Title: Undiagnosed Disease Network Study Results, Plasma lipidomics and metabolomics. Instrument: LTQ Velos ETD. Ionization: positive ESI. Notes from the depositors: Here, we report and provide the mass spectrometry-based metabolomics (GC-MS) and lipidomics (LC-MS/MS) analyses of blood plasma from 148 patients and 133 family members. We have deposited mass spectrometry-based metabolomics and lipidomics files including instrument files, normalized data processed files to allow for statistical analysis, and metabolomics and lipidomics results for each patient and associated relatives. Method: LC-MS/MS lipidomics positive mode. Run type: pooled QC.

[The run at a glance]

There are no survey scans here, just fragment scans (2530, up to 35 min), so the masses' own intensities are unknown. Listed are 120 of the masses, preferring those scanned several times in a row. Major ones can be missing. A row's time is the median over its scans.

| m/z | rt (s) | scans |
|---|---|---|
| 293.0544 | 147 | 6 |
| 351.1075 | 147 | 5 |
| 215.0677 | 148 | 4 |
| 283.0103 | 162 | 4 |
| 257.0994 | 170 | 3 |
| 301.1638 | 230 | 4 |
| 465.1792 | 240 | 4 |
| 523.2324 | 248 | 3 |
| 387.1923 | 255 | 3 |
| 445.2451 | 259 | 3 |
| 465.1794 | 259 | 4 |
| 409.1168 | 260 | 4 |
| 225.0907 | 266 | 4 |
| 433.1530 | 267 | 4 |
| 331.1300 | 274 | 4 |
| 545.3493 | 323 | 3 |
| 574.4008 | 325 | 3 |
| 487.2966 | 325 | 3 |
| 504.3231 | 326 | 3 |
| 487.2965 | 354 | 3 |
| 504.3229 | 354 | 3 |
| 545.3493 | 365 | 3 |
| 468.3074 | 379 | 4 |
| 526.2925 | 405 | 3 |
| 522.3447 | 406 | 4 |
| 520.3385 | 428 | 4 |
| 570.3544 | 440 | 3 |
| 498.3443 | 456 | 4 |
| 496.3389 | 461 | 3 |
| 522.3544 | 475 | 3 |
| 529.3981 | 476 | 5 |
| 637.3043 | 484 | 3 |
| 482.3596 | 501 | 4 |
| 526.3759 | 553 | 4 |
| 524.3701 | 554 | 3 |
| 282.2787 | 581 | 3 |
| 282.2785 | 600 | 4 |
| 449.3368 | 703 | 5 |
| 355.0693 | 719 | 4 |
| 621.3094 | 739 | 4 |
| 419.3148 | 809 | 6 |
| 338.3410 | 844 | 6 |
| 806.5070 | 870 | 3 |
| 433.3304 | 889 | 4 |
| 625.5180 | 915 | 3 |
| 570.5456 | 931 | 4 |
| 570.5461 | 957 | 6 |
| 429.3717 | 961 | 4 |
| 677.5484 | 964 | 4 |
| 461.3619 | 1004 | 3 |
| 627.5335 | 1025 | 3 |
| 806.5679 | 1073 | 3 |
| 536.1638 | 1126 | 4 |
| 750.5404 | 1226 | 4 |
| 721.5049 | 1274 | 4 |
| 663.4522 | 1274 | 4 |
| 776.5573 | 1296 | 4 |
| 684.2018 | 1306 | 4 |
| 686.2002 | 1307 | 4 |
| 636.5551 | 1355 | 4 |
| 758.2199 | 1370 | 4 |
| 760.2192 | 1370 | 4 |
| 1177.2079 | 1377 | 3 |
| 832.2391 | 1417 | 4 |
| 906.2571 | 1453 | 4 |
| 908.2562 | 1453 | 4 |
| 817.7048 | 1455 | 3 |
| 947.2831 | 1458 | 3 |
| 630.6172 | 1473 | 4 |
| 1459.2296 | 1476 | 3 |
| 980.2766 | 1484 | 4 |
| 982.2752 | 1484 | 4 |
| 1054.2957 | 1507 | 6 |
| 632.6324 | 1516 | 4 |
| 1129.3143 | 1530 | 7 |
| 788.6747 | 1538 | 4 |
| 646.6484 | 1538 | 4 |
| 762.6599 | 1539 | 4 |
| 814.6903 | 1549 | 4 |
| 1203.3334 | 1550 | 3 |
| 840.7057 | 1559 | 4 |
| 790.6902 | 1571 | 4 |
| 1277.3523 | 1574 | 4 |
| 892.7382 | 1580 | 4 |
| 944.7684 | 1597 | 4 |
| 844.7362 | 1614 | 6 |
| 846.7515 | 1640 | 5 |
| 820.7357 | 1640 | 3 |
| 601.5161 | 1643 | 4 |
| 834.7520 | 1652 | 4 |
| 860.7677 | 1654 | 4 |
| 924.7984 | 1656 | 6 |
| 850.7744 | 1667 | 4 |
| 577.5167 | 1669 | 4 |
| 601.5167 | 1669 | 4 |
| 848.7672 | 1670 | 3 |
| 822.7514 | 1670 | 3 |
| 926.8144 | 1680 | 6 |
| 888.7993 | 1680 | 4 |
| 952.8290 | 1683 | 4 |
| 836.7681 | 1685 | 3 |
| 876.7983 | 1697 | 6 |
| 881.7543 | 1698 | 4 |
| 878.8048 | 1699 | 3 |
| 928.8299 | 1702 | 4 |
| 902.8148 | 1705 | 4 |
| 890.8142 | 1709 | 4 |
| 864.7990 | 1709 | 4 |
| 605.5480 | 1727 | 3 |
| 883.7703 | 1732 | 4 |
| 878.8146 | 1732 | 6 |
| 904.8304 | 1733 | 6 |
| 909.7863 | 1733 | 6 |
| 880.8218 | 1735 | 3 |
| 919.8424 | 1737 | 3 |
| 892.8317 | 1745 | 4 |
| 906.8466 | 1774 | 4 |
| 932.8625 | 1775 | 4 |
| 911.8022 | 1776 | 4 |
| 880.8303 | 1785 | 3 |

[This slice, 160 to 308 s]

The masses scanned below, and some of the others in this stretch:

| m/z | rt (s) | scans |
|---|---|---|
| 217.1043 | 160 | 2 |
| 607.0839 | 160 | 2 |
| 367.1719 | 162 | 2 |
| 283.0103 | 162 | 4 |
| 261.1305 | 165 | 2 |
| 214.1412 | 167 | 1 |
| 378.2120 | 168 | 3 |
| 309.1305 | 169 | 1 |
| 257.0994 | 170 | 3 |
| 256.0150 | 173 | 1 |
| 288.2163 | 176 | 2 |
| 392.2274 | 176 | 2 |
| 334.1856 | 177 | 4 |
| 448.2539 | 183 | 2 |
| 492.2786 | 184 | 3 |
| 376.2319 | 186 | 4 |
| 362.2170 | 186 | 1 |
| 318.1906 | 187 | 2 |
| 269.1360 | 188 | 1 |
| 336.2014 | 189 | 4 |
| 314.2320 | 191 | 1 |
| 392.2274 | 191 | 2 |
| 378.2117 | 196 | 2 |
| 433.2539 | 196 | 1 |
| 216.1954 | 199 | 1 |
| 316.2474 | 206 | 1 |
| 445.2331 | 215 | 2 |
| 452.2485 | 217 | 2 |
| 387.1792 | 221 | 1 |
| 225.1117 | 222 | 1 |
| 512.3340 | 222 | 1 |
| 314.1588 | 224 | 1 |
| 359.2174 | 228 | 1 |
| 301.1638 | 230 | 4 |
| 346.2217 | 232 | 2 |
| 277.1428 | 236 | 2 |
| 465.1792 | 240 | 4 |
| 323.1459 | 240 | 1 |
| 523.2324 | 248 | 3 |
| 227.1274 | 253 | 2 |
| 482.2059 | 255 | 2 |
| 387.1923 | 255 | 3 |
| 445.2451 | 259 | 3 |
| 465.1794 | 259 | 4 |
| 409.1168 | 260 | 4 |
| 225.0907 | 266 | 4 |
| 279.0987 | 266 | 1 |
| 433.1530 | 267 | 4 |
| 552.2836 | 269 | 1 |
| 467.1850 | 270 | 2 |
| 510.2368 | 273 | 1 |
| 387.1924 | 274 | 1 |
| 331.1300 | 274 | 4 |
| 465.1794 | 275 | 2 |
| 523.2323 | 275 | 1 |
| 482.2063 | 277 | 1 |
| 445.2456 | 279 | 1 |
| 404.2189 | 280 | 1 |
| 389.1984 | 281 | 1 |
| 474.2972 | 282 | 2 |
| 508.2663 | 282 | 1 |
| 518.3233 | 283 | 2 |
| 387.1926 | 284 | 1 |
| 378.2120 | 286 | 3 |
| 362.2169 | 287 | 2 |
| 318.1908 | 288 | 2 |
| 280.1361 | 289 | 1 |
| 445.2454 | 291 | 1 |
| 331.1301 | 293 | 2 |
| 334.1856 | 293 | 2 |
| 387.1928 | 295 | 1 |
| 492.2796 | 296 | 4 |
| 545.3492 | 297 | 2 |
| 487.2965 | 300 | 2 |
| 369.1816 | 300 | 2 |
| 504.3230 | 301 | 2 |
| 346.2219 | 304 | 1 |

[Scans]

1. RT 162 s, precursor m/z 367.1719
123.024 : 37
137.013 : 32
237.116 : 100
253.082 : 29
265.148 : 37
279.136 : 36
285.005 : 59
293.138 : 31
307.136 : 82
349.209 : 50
Tentative composition C17H28NaO7+. A better scan would help confirm this.

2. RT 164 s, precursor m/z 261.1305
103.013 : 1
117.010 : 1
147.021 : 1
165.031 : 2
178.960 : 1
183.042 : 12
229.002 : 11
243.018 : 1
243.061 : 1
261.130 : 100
Composition C10H22NaO6+; not identified further. This ion alone may not settle the call.

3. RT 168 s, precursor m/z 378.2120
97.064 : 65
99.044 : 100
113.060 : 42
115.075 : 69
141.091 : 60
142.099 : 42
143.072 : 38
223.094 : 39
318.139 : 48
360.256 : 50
Low-mass fragments fit 141.091 C8H13O2+, 113.060 C6H9O2+, 99.044 C5H7O2+. Formula candidates: C17H32NO8+, score 0.28. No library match.

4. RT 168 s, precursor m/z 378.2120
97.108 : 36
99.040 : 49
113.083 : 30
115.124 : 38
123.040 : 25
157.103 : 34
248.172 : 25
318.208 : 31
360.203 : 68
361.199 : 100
Losses from the precursor: H2O to 360.203. No formula scored well. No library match.

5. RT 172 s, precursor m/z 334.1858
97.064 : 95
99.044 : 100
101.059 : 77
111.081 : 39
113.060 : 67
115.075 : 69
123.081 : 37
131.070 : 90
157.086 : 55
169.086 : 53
Likely formula C15H24O7 ([M+NH4]+, ion C15H28NO7+). A better scan would help confirm this.
Annotated peaks:
97.064 C6H9O+
99.044 C5H7O2+
101.059 C5H9O2+
111.081 C7H11O+
113.060 C6H9O2+
115.075 C6H11O2+
123.081 C8H11O+
131.070 C6H11O3+
157.086 C8H13O3+
169.086 C9H13O3+

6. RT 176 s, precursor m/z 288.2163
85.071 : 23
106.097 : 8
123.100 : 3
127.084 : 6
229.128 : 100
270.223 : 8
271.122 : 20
Composition C15H30NO4+; not identified further. A better scan would help confirm this. Much of the strong signal is not assigned to this ion.

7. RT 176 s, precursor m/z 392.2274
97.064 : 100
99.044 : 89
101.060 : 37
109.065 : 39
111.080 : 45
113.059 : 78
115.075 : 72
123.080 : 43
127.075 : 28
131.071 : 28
Tentative composition C18H34NO8+.
Annotated peaks:
97.064 C6H9O+
99.044 C5H7O2+
101.060 C5H9O2+
109.065 C7H9O+
111.080 C7H11O+
113.059 C6H9O2+
115.075 C6H11O2+
123.080 C8H11O+
127.075 C7H11O2+
131.071 C6H11O3+

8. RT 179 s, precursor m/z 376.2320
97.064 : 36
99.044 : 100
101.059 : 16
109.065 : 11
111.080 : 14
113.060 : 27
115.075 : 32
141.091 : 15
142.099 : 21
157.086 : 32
Tentative composition C18H34NO7+. This ion alone may not settle the call.
Annotated peaks:
97.064 C6H9O+
99.044 C5H7O2+
101.059 C5H9O2+
109.065 C7H9O+
111.080 C7H11O+
113.060 C6H9O2+
115.075 C6H11O2+
141.091 C8H13O2+
157.086 C8H13O3+

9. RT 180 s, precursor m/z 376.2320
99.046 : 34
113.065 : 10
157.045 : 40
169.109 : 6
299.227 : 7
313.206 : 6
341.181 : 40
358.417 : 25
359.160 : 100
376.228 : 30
Tentative composition C18H34NO7+. A better scan would help confirm this. Much of the strong signal is not assigned to this ion.

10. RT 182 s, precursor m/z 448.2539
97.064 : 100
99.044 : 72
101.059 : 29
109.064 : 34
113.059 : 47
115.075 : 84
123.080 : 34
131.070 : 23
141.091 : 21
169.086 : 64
Tentative composition C21H38NO9+.
Annotated peaks:
97.064 C6H9O+
99.044 C5H7O2+
101.059 C5H9O2+
109.064 C7H9O+
113.059 C6H9O2+
115.075 C6H11O2+
123.080 C8H11O+
131.070 C6H11O3+
141.091 C8H13O2+
169.086 C9H13O3+

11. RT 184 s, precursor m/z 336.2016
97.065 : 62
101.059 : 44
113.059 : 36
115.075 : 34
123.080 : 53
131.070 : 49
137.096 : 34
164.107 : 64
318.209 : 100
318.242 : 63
Tentative composition C15H30NO7+. This ion alone may not settle the call.
Annotated peaks:
97.065 C6H9O+
101.059 C5H9O2+
113.059 C6H9O2+
115.075 C6H11O2+
123.080 C8H11O+
131.070 C6H11O3+
137.096 C9H13O+
164.107 C10H14NO+

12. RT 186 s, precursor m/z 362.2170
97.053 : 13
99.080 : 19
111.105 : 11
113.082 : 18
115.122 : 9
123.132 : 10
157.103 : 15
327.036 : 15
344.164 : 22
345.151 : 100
Composition C17H32NO7+; not identified further. A better scan would help confirm this.

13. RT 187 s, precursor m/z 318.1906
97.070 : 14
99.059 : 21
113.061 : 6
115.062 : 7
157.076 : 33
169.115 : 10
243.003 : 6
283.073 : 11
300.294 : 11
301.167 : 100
Tentative composition C15H28NO6+. A better scan would help confirm this.

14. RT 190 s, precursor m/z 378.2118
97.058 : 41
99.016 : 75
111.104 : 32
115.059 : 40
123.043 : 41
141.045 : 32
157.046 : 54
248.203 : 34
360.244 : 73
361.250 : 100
Tentative composition C17H32NO8+. A better scan would help confirm this. Much of the strong signal is not assigned to this ion.

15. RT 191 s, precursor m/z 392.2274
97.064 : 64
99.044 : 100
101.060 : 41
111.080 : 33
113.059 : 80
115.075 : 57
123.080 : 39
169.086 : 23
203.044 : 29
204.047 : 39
Tentative composition C18H34NO8+.
Annotated peaks:
97.064 C6H9O+
99.044 C5H7O2+
101.060 C5H9O2+
111.080 C7H11O+
113.059 C6H9O2+
115.075 C6H11O2+
123.080 C8H11O+
169.086 C9H13O3+

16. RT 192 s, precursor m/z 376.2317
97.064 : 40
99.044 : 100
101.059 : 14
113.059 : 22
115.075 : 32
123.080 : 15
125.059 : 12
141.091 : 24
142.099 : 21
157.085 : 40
Likely formula C18H30O7 ([M+NH4]+, ion C18H34NO7+). A better scan would help confirm this.
Annotated peaks:
97.064 C6H9O+
99.044 C5H7O2+
101.059 C5H9O2+
113.059 C6H9O2+
115.075 C6H11O2+
123.080 C8H11O+
125.059 C7H9O2+
141.091 C8H13O2+
157.085 C8H13O3+

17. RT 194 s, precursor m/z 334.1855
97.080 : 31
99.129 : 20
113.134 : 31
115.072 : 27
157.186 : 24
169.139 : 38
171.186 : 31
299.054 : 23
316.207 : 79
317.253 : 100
Composition C15H28NO7+; not identified further. A better scan would help confirm this. Much of the strong signal is not assigned to this ion.

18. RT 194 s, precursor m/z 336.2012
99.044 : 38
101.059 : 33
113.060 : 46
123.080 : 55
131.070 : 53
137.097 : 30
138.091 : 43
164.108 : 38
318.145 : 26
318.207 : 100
Low-mass fragments fit 131.070 C6H11O3+, 123.080 C8H11O+, 113.060 C6H9O2+, 99.044 C5H7O2+. No formula scored well. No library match.

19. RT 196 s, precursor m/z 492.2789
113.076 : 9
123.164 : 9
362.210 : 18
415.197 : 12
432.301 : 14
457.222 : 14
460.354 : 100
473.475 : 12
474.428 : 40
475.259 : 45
Composition C23H42NO10+; not identified further. A better scan would help confirm this.

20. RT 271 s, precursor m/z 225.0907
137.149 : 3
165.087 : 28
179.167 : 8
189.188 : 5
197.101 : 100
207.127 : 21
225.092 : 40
Composition C15H13O2+; not identified further. A better scan would help confirm this. Much of the strong signal is not assigned to this ion.

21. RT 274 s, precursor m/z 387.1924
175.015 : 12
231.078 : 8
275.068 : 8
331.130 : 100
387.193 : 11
Tentative composition C22H23N6O+. Possibly formed in the source.
Annotated peaks:
331.130 C18H15N6O+
387.193 precursor

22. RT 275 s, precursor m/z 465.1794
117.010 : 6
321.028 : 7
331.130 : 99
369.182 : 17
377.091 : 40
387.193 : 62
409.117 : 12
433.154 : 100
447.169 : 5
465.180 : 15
Losses from the precursor: CH4O to 433.154, C4H8 to 409.117. Formula candidates: C20H35O8P2+, score 0.65. Top candidate: [M+H]+ of C20H34O8P2. Under C20H35O8P2+: peaks explained: 447.169 C20H33O7P2+, 433.154 C19H31O7P2+, 409.117 C16H27O8P2+, 377.091 C15H23O7P2+, 369.182 C19H30O5P+, 321.028 C11H15O7P2+. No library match.

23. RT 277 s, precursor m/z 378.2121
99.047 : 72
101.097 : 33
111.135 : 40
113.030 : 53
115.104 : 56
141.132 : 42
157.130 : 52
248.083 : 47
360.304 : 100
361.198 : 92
Tentative composition C17H32NO8+. A better scan would help confirm this. Much of the strong signal is not assigned to this ion.

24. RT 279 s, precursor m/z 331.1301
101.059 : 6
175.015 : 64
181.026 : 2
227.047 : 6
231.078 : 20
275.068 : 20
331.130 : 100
Tentative composition C15H24O6P+.
Annotated peaks:
101.059 C5H9O2+
175.015 C6H8O4P+
227.047 C10H12O4P+
231.078 C10H16O4P+
275.068 C11H16O6P+
331.130 precursor
Ranked candidates for C15H23O6P [M+H]+:
CCCCOP(=O)(OCC1(CO)COC1)Oc1ccccc1 (in silico): 15%
none of these: 85%

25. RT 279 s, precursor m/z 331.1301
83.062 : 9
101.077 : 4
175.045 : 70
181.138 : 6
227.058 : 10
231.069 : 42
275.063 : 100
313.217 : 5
Tentative composition C18H15N6O+. Possibly formed in the source.

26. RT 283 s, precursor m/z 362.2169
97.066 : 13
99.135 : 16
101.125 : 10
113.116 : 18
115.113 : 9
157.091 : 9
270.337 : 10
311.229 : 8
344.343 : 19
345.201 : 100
Composition C17H32NO7+; not identified further. A better scan would help confirm this. Much of the strong signal is not assigned to this ion.

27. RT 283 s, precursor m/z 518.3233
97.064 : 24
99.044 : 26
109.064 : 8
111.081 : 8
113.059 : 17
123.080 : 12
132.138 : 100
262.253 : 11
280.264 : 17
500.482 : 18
Low-mass fragments fit 132.138 C7H18NO+, 123.080 C8H11O+, 113.059 C6H9O2+, 111.081 C7H11O+, 99.044 C5H7O2+. No formula scored well. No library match.

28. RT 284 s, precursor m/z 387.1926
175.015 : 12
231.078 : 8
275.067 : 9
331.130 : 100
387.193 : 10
Losses from the precursor: C4H8 to 331.130. Formula candidates: C19H32O6P+, score 0.46. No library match.

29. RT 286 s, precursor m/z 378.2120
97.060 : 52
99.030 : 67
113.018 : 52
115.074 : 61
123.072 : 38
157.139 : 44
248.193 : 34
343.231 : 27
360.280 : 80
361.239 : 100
Tentative composition C17H32NO8+. A better scan would help confirm this.

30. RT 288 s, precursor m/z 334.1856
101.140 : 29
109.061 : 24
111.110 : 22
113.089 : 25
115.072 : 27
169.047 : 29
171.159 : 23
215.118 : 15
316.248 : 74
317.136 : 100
Composition C15H28NO7+; not identified further. A better scan would help confirm this. Much of the strong signal is not assigned to this ion.

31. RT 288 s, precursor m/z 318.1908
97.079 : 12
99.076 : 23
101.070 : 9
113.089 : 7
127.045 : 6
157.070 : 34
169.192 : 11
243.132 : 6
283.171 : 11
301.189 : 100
Composition C15H28NO6+; not identified further. A better scan would help confirm this.

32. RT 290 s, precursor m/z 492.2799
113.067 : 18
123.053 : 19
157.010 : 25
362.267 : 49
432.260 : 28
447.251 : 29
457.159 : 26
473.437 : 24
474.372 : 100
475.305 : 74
Composition C23H42NO10+; not identified further. A better scan would help confirm this.

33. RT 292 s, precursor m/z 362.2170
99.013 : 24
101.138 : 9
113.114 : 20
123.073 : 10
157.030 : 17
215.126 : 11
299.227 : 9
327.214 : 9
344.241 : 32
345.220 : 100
Tentative composition C17H32NO7+. A better scan would help confirm this. Much of the strong signal is not assigned to this ion.

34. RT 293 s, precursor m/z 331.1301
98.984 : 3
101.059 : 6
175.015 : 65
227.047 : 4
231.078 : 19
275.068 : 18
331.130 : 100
Tentative composition C15H24O6P+.
Annotated peaks:
98.984 H4O4P+
101.059 C5H9O2+
175.015 C6H8O4P+
227.047 C10H12O4P+
231.078 C10H16O4P+
275.068 C11H16O6P+
331.130 precursor
Ranked candidates for C15H23O6P [M+H]+:
CCCCOP(=O)(OCC1(CO)COC1)Oc1ccccc1 (in silico): 15%
none of these: 85%

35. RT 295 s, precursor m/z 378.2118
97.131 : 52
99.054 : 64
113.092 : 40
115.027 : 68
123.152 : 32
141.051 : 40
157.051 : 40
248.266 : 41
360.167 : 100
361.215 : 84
Tentative composition C17H32NO8+. A better scan would help confirm this. Much of the strong signal is not assigned to this ion.

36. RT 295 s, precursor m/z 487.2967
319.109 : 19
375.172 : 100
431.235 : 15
[M+H]+ of C29H43O4P; best candidate, uncertain: CC(C)(C)c1cc2c(c(C(C)(C)C)c1)OP(=O)(O)Oc1c(cc(C(C)(C)C)cc1C(C)(C)C)C2. Likely class: Organic phosphoric acids and derivatives.
Annotated peaks:
319.109 C17H20O4P+
375.172 C21H28O4P+
431.235 C25H36O4P+
Ranked candidates for C29H43O4P [M+H]+:
CC(C)(C)c1cc2c(c(C(C)(C)C)c1)OP(=O)(O)Oc1c(cc(C(C)(C)C)cc1C(C)(C)C)C2: 54%
CC(C)(C)c1ccc2c(C(C)(C)C)c1Cc1c(C(C)(C)C)ccc(c1C(C)(C)C)OP(=O)(O)O2: 4%
COP1(=O)Oc2c(cc(C(C)(C)C)cc2C(C)(C)C)-c2cc(C(C)(C)C)cc(C(C)(C)C)c2O1: 4%
CC(C)(C)c1cc2c(c(C(C)(C)C)c1)Cc1c(cc(C(C)(C)C)cc1C(C)(C)C)OP(=O)(O)O2: 4%
none of these: 34%

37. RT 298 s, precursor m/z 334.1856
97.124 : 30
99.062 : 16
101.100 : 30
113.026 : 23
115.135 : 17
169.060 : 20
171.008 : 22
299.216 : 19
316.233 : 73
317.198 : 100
Composition C15H28NO7+; not identified further. A better scan would help confirm this. Much of the strong signal is not assigned to this ion.

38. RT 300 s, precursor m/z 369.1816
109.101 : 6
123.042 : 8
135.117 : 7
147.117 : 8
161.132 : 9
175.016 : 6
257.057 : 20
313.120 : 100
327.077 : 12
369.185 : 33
Tentative composition C21H25N2O4+. A better scan would help confirm this.

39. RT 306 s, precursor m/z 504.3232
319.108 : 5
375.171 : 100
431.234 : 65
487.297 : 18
Comes out with scan 36, and together they fit one molecule, C29H43O4P, as [M+H]+ there and [M+NH4]+ here. So this ion is probably C29H47NO4P+.
Annotated peaks:
319.108 C17H20O4P+
375.171 C21H28O4P+
431.234 C25H36O4P+
487.297 C29H44O4P+
Ranked candidates for C29H43O4P [M+NH4]+:
CC(C)(C)c1cc2c(c(C(C)(C)C)c1)OP(=O)(O)Oc1c(cc(C(C)(C)C)cc1C(C)(C)C)C2: 47%
none of these: 53%

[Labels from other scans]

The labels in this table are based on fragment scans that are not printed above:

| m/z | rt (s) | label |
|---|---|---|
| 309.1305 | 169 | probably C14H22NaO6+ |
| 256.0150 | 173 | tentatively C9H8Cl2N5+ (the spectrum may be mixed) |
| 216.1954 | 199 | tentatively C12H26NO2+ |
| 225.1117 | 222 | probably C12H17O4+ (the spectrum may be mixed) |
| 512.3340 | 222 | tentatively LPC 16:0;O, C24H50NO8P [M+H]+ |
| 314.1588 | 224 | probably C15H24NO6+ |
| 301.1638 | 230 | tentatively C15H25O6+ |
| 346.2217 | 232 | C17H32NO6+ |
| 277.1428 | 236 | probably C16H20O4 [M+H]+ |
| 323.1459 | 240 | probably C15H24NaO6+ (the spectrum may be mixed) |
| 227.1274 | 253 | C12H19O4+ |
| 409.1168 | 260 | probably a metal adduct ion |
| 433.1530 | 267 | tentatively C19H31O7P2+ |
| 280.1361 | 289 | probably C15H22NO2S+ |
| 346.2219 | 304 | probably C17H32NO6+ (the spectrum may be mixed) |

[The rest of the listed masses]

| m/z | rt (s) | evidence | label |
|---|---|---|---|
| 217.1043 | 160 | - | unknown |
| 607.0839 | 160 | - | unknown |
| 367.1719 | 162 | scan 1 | tentatively C17H28NaO7+ |
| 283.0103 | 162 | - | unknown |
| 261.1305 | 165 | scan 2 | probably C10H22NaO6+ |
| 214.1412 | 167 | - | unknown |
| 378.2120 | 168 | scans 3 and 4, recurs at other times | unknown (perhaps background, or a peak's tail) |
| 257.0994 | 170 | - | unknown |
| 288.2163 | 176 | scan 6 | probably C15H30NO4+ (the spectrum may be mixed) |
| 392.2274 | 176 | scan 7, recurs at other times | tentatively C18H34NO8+ (perhaps background, or a peak's tail) |
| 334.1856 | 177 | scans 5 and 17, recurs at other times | probably C15H24O7 [M+NH4]+ (perhaps background, or a peak's tail) |
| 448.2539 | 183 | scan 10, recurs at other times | tentatively C21H38NO9+ (perhaps background, or a peak's tail) |
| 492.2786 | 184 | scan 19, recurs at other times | probably C23H42NO10+ (perhaps background, or a peak's tail) |
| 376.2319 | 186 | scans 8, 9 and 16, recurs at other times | probably C18H30O7 [M+NH4]+ (perhaps background, or a peak's tail) |
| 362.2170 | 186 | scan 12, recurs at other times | probably C17H32NO7+ (perhaps background, or a peak's tail) |
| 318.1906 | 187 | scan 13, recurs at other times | tentatively C15H28NO6+ (perhaps background, or a peak's tail) |
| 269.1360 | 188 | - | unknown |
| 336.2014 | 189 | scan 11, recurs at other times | tentatively C15H30NO7+ (perhaps background, or a peak's tail) |
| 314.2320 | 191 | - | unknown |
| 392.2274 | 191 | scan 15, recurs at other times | tentatively C18H34NO8+ (perhaps background, or a peak's tail) |
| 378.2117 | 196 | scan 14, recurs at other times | tentatively C17H32NO8+ (the spectrum may be mixed) (perhaps background, or a peak's tail) |
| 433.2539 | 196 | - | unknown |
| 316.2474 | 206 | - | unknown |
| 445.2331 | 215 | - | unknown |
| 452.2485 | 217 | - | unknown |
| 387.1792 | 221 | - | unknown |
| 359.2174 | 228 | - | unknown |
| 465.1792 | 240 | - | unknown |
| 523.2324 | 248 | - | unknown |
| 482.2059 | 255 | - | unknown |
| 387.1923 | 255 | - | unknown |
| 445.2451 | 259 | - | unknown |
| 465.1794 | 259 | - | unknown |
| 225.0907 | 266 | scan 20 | probably C15H13O2+ (the spectrum may be mixed) |
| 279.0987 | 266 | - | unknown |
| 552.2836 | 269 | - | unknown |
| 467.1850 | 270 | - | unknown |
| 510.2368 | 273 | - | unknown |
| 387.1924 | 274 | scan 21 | tentatively C22H23N6O+ |
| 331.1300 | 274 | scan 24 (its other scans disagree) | tentatively C15H24O6P+ |
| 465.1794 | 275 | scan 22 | unknown |
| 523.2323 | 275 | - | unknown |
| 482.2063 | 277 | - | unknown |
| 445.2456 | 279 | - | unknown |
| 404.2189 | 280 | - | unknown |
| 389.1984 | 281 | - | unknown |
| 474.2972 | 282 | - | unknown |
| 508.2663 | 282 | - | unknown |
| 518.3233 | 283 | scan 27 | unknown |
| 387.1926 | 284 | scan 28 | unknown |
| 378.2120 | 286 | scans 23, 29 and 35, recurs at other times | tentatively C17H32NO8+ (the spectrum may be mixed) (perhaps background, or a peak's tail) |
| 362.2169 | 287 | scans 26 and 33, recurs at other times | probably C17H32NO7+ (the spectrum may be mixed) (perhaps background, or a peak's tail) |
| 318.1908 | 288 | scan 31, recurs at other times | probably C15H28NO6+ (perhaps background, or a peak's tail) |
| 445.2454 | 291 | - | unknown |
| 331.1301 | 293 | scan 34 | tentatively C15H24O6P+ |
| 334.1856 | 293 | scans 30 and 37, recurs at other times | probably C15H28NO7+ (the spectrum may be mixed) (perhaps background, or a peak's tail) |
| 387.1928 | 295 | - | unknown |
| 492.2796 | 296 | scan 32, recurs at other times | probably C23H42NO10+ (perhaps background, or a peak's tail) |
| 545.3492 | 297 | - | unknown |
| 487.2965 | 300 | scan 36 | tentatively CC(C)(C)c1cc2c(c(C(C)(C)C)c1)OP(=O)(O)Oc1c(cc(C(C)(C)C)cc1C(C)(C)C)C2, C29H43O4P [M+H]+, usually a lab contaminant |
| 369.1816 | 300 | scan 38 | tentatively C21H25N2O4+ |
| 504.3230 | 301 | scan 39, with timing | probably [M+NH4]+ of the molecule that gives 487.2965 (C29H43O4P), usually a lab contaminant |

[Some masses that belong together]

- At 300 s, 2 masses probably come from one molecule, tentatively CC(C)(C)c1cc2c(c(C(C)(C)C)c1)OP(=O)(O)Oc1c(cc(C(C)(C)C)cc1C(C)(C)C)C2 (C29H43O4P), usually a lab contaminant: 487.2965 [M+H]+ and 504.3230 [M+NH4]+.